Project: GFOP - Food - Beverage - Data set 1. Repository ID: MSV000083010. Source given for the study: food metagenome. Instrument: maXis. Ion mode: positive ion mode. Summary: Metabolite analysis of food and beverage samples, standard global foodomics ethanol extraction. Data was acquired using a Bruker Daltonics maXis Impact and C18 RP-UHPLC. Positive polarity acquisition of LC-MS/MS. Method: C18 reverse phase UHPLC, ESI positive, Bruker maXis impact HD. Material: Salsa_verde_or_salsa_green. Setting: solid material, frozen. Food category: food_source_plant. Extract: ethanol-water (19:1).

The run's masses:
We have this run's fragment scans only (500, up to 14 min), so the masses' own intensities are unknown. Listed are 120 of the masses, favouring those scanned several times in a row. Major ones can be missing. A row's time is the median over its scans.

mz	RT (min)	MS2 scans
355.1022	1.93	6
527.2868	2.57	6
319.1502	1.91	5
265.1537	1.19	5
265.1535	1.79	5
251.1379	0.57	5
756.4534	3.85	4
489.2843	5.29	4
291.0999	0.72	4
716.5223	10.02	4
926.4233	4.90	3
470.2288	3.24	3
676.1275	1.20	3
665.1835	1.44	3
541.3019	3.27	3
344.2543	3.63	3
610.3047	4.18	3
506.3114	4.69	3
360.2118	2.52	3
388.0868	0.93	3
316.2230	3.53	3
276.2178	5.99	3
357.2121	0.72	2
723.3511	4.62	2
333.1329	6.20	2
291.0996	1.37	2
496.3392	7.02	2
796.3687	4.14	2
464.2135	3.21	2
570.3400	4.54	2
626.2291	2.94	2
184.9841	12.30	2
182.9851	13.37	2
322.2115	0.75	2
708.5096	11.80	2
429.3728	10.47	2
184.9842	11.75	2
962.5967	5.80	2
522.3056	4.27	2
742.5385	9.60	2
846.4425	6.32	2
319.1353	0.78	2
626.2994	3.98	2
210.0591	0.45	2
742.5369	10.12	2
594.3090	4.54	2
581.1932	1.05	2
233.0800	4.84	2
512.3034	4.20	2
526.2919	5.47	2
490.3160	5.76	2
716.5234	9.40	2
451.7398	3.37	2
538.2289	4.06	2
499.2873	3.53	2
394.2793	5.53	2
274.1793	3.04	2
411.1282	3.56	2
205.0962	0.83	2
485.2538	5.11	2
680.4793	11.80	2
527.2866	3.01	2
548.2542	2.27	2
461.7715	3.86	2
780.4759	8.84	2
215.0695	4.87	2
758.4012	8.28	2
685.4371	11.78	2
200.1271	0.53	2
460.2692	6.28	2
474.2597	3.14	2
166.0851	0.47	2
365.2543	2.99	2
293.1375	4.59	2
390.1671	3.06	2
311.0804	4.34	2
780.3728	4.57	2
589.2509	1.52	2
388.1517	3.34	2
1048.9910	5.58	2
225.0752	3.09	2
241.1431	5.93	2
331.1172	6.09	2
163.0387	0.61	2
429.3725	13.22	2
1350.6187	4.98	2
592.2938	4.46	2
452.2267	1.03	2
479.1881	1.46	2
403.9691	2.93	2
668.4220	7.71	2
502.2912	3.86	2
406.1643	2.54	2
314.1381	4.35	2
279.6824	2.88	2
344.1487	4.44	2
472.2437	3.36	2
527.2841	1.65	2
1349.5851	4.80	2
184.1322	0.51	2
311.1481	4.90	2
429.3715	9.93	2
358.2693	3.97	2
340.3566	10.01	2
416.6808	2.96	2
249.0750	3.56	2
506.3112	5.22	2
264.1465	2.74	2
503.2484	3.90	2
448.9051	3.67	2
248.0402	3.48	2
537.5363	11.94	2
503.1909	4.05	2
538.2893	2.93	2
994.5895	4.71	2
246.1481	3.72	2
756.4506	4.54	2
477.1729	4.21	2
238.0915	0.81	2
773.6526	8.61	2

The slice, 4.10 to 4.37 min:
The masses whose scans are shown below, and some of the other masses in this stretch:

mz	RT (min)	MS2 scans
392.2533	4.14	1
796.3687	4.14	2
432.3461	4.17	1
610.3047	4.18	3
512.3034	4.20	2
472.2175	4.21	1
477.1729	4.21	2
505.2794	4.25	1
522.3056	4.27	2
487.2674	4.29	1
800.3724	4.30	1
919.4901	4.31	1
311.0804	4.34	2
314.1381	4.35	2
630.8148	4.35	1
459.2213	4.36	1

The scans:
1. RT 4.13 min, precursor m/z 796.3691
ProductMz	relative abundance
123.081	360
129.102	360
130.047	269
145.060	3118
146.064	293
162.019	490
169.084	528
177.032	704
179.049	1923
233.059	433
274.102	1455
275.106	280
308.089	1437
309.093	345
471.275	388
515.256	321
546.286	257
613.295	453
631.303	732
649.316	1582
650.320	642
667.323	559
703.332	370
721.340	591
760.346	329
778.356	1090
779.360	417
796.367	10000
Losses from the precursor: H2O to 778.356, 2 H2O to 760.346, C5H7NO3 to 667.323. Small ions: 123.081 C8H11O+.

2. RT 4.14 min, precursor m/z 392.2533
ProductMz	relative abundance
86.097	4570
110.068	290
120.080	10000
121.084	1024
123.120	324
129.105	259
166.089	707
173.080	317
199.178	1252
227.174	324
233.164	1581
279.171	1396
Tentatively Phe-Leu-Ile, CCC(C)C(NC(=O)C(CC(C)C)NC(=O)C(N)Cc1ccccc1)C(=O)O or a related isomer (C21H33N3O4, [M+H]+).
Fragment ions:
- 86.097 C5H12N+
- 120.080 C8H10N+
- 199.178 C11H23N2O+
- 233.164 C14H21N2O+

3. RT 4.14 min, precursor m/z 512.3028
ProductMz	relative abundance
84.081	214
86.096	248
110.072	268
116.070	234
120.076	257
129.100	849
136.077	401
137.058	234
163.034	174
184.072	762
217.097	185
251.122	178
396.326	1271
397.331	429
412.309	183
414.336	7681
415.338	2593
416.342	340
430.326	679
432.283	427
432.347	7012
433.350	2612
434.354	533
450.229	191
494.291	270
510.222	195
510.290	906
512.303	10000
C27H46NO6S+; most likely C27H45NO6S as [M+H]+. No structure assigned. Likely class: Steroids and steroid derivatives.
Chance of each structure for C27H45NO6S [M+H]+:
- CC1CCC2N(C1)CC1C3CC4C(CC(O)C5CC(OS(=O)(=O)O)CCC54C)C3CCC1C2(C)O (in silico), p=0.15
- not listed, p=0.85
Fragment ions:
- 396.326 C24H46NOS+
- 414.336 C27H44NO2+ (loss of H2O4S)
- 432.347 C27H46NO3+ (loss of SO3)
- 512.303 precursor

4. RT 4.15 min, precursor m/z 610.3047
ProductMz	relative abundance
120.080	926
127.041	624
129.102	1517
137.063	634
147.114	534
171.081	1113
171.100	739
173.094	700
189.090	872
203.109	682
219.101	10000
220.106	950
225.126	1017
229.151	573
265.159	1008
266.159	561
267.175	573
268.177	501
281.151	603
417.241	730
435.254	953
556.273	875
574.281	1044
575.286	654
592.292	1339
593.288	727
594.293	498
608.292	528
Losses from the precursor: H2O to 592.292, 2 H2O to 574.281. Small ions: 129.102 C6H13N2O+, 120.080 C8H10N+.

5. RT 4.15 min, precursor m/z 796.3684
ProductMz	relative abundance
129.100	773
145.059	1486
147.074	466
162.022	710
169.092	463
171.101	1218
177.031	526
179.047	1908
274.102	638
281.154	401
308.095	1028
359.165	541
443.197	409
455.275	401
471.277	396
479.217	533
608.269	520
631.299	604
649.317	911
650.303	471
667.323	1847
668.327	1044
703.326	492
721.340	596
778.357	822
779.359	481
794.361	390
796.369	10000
Losses from the precursor: H2O to 778.357, C5H7NO3 to 667.323.

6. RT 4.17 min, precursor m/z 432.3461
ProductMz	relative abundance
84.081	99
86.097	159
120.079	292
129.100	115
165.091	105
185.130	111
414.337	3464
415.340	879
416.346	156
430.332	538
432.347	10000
Ion formula C27H46NO3+; adduct and structure open. Likely class: Steroids and steroid derivatives. Possibly formed in the source.
Fragment ions:
- 120.079 C8H10N+
- 414.337 C27H44NO2+ (loss of H2O)
- 432.347 precursor

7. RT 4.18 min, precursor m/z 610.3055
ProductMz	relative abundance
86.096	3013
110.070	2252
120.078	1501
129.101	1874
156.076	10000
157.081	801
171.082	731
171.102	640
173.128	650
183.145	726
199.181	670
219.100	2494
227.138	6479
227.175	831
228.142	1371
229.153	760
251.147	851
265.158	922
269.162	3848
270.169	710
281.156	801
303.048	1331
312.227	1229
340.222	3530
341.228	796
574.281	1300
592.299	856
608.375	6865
Losses from the precursor: 2 H2O to 574.281. Small ions: 86.096 C5H12N+.

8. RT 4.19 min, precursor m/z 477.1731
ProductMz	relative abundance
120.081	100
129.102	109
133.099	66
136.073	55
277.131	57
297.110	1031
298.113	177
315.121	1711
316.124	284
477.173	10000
C22H30NaO10+; most likely C22H30O10 as [M+Na]+. No structure assigned.
Fragment ions:
- 297.110 C16H18NaO4+
- 315.121 C18H19O5+
- 477.173 precursor

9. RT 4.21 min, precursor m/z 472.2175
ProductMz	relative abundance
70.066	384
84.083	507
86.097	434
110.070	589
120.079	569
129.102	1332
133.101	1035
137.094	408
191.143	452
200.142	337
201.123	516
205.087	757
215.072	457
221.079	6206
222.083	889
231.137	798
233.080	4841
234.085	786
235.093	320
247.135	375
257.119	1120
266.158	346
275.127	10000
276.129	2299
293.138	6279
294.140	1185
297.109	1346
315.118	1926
Elutes with scan 8, and together they fit one molecule, C22H30O10, as [M+Na]+ there and [M+NH4]+ here. That would make the ion C22H34NO10+.
Fragment ions:
- 133.101 C10H13+
- 191.143 C13H19O+
- 221.079 C12H13O4+
- 231.137 C15H19O2+
- 233.080 C13H13O4+
- 257.119 C19H15N+•
- 275.127 C16H19O4+
- 293.138 C16H21O5+

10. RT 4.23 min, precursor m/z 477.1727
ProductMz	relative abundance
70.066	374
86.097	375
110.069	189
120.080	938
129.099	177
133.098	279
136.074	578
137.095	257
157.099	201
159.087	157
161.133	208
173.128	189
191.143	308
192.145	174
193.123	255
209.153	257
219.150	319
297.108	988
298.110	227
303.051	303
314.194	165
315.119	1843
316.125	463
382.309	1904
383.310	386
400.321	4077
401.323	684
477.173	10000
Losses from the precursor: C6H10O5 to 315.119, C6H12O6 to 297.108. Small ions: 120.080 C8H10N+, 70.066 C4H8N+.

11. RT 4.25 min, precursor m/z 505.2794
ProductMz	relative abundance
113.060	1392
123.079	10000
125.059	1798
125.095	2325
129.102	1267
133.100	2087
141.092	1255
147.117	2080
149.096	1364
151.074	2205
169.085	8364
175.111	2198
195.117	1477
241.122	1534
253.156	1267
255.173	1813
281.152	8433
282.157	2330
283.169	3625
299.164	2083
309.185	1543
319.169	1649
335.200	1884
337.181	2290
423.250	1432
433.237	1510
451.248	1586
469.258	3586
Losses from the precursor: 2 H2O to 469.258, 3 H2O to 451.248. Small ions: 147.117 C11H15+, 133.100 C10H13+, 129.102 C6H13N2O+, 113.060 C6H9O2+.

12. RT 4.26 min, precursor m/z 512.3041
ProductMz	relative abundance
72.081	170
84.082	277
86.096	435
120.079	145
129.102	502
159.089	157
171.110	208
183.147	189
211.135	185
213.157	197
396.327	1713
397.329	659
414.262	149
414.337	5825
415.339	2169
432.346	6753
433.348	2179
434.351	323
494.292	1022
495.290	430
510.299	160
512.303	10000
C27H46NO6S+; most likely C27H45NO6S as [M+H]+. No structure assigned.
Chance of each structure for C27H45NO6S [M+H]+:
- CC1CCC2N(C1)CC1C3CC4C(CC(O)C5CC(OS(=O)(=O)O)CCC54C)C3CCC1C2(C)O (in silico), p=0.15
- not listed, p=0.85
Fragment ions:
- 86.096 C5H12N+
- 396.327 C24H46NOS+
- 414.337 C27H44NO2+ (loss of H2O4S)
- 432.346 C27H46NO3+ (loss of SO3)
- 494.292 C27H44NO5S+ (loss of H2O)

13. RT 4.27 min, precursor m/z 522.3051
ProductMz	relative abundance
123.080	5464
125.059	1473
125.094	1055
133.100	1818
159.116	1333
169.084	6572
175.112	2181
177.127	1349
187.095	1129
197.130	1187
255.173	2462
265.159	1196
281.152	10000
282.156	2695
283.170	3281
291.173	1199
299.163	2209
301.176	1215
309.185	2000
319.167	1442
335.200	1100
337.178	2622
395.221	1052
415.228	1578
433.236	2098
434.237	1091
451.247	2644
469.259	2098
C28H44NO8+; most likely C28H40O8 as [M+NH4]+. No structure assigned.
Fragment ions:
- 123.080 C8H11O+
- 125.059 C7H9O2+
- 133.100 C10H13+
- 159.116 C12H15+
- 169.084 C9H13O3+
- 177.127 C12H17O+
- 187.095 C9H15O4+
- 197.130 C15H17+
- 255.173 C18H23O+
- 265.159 C19H21O+
- 281.152 C19H21O2+
- 299.163 C19H23O3+
- 395.221 C25H31O4+
- 415.228 C21H35O8+
- 433.236 C28H33O4+
- 451.247 C28H35O5+
- 469.259 C28H37O6+ (loss of 2 H2O + NH3)

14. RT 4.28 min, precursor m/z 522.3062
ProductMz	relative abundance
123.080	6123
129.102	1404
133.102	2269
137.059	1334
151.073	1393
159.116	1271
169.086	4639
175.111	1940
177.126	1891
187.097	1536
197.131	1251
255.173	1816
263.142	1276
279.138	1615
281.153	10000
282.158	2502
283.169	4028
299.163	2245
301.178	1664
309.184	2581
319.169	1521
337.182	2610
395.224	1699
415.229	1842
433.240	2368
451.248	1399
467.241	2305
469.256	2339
C28H44NO8+; most likely C28H40O8 as [M+NH4]+. No structure assigned.
Fragment ions:
- 123.080 C8H11O+
- 133.102 C10H13+
- 137.059 C8H9O2+
- 159.116 C12H15+
- 175.111 C12H15O+
- 177.126 C12H17O+
- 187.097 C12H13NO+•
- 197.131 C15H17+
- 255.173 C18H23O+
- 263.142 C19H19O+
- 279.138 C19H19O2+
- 281.153 C19H21O2+
- 283.169 C19H23O2+
- 299.163 C19H23O3+
- 301.178 C19H25O3+
- 337.182 C15H29O8+
- 415.229 C21H35O8+
- 451.248 C28H35O5+
- 469.256 C28H37O6+ (loss of 2 H2O + NH3)

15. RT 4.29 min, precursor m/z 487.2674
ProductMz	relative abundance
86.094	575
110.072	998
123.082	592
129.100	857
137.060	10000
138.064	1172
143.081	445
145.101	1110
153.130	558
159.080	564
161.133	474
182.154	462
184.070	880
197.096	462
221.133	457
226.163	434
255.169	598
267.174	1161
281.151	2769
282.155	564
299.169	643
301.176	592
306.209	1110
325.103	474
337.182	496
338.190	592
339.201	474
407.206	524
Tentative composition C28H39O7+.
Fragment ions:
- 137.060 C8H9O2+
- 145.101 C11H13+
- 159.080 C11H11O+
- 161.133 C12H17+
- 197.096 C14H13O+
- 267.174 C19H23O+
- 281.151 C19H21O2+
- 301.176 C19H25O3+
- 407.206 C22H31O7+ (loss of C6H8)

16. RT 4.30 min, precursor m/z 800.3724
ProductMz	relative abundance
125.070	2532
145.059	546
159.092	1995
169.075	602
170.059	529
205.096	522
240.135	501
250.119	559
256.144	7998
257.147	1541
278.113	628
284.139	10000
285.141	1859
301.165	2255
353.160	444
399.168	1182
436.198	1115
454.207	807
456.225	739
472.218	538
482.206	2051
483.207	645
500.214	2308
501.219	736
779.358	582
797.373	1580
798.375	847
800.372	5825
C40H50N9O9+; most likely C40H49N9O9 as [M+H]+. No structure assigned.
Chance of each structure for C40H49N9O9 [M+H]+:
- CC(O)C(NC(=O)C(CC(=O)O)NC(=O)C(Cc1c[nH]c2ccccc12)NC(=O)C1CCCN1)C(=O)N1CCCC1C(=O)NC(Cc1c[nH]c2ccccc12)C(N)=O (in silico), p=0.12
- not listed, p=0.88
Fragment ions:
- 125.070 C6H9N2O+
- 145.059 C5H9N2O3+
- 159.092 C10H11N2+
- 169.075 C11H9N2+
- 170.059 C11H8NO+
- 205.096 C11H13N2O2+
- 256.144 C15H18N3O+
- 284.139 C16H18N3O2+
- 800.372 precursor

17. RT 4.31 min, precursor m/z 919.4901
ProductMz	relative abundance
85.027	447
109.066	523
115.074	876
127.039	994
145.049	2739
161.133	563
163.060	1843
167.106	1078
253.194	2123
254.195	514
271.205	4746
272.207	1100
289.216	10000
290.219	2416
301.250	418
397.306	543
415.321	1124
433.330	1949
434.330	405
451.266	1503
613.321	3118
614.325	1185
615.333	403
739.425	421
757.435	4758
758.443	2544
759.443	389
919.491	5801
Ion formula C45H75O19+; adduct and structure open.
Fragment ions:
- 85.027 C4H5O2+
- 115.074 C6H11O2+
- 127.039 C6H7O3+
- 145.049 C6H9O4+
- 163.060 C6H11O5+
- 167.106 C10H15O2+
- 253.194 C19H25+
- 271.205 C19H27O+
- 289.216 C19H29O2+
- 301.250 C21H33O+
- 397.306 C27H41O2+
- 415.321 C27H43O3+
- 433.330 C27H45O4+
- 451.266 C25H39O7+
- 613.321 C31H49O12+
- 615.333 C31H51O12+
- 739.425 C39H63O13+
- 757.435 C39H65O14+
- 758.443 C39H66O14+•
- 919.491 precursor

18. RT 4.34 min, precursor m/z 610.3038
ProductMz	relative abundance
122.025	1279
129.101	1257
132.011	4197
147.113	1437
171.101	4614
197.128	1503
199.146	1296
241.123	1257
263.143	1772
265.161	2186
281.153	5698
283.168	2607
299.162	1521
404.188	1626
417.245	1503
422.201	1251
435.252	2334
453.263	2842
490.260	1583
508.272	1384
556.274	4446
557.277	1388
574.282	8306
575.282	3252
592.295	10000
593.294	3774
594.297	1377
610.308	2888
Losses from the precursor: 2 H2O to 574.282. Small ions: 171.101 C9H15O3+.

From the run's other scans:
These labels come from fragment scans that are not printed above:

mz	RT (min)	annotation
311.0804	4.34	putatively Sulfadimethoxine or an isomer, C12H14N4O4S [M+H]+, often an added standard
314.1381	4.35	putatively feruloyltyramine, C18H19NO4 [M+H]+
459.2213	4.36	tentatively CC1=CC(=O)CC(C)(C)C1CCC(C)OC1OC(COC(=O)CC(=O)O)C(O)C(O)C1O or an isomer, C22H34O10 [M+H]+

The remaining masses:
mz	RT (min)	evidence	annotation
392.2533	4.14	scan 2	tentatively Phe-Leu-Ile or an isomer, C21H33N3O4 [M+H]+
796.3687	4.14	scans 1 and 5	unassigned
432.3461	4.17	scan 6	C27H46NO3+
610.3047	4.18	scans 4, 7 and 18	unassigned
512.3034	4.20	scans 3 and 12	probably C27H45NO6S [M+H]+
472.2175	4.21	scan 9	probably C22H30O10 [M+NH4]+
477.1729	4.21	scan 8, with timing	probably [M+Na]+ of the molecule that gives 472.2175 (C22H30O10)
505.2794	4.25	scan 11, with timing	probably [M+H]+ of the molecule that gives 522.3056 (C28H40O8)
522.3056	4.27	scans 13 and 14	probably C28H40O8 [M+NH4]+
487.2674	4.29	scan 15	tentatively C28H39O7+
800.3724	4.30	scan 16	probably C40H49N9O9 [M+H]+
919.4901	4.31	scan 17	C45H75O19+
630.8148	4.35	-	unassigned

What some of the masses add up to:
- At 4.21 min, 2 masses probably come from one molecule, C22H30O10: 472.2175 [M+NH4]+ and 477.1729 [M+Na]+.
- At 4.27 min, 2 masses probably come from one molecule, C28H40O8: 522.3056 [M+NH4]+ and 505.2794 [M+H]+.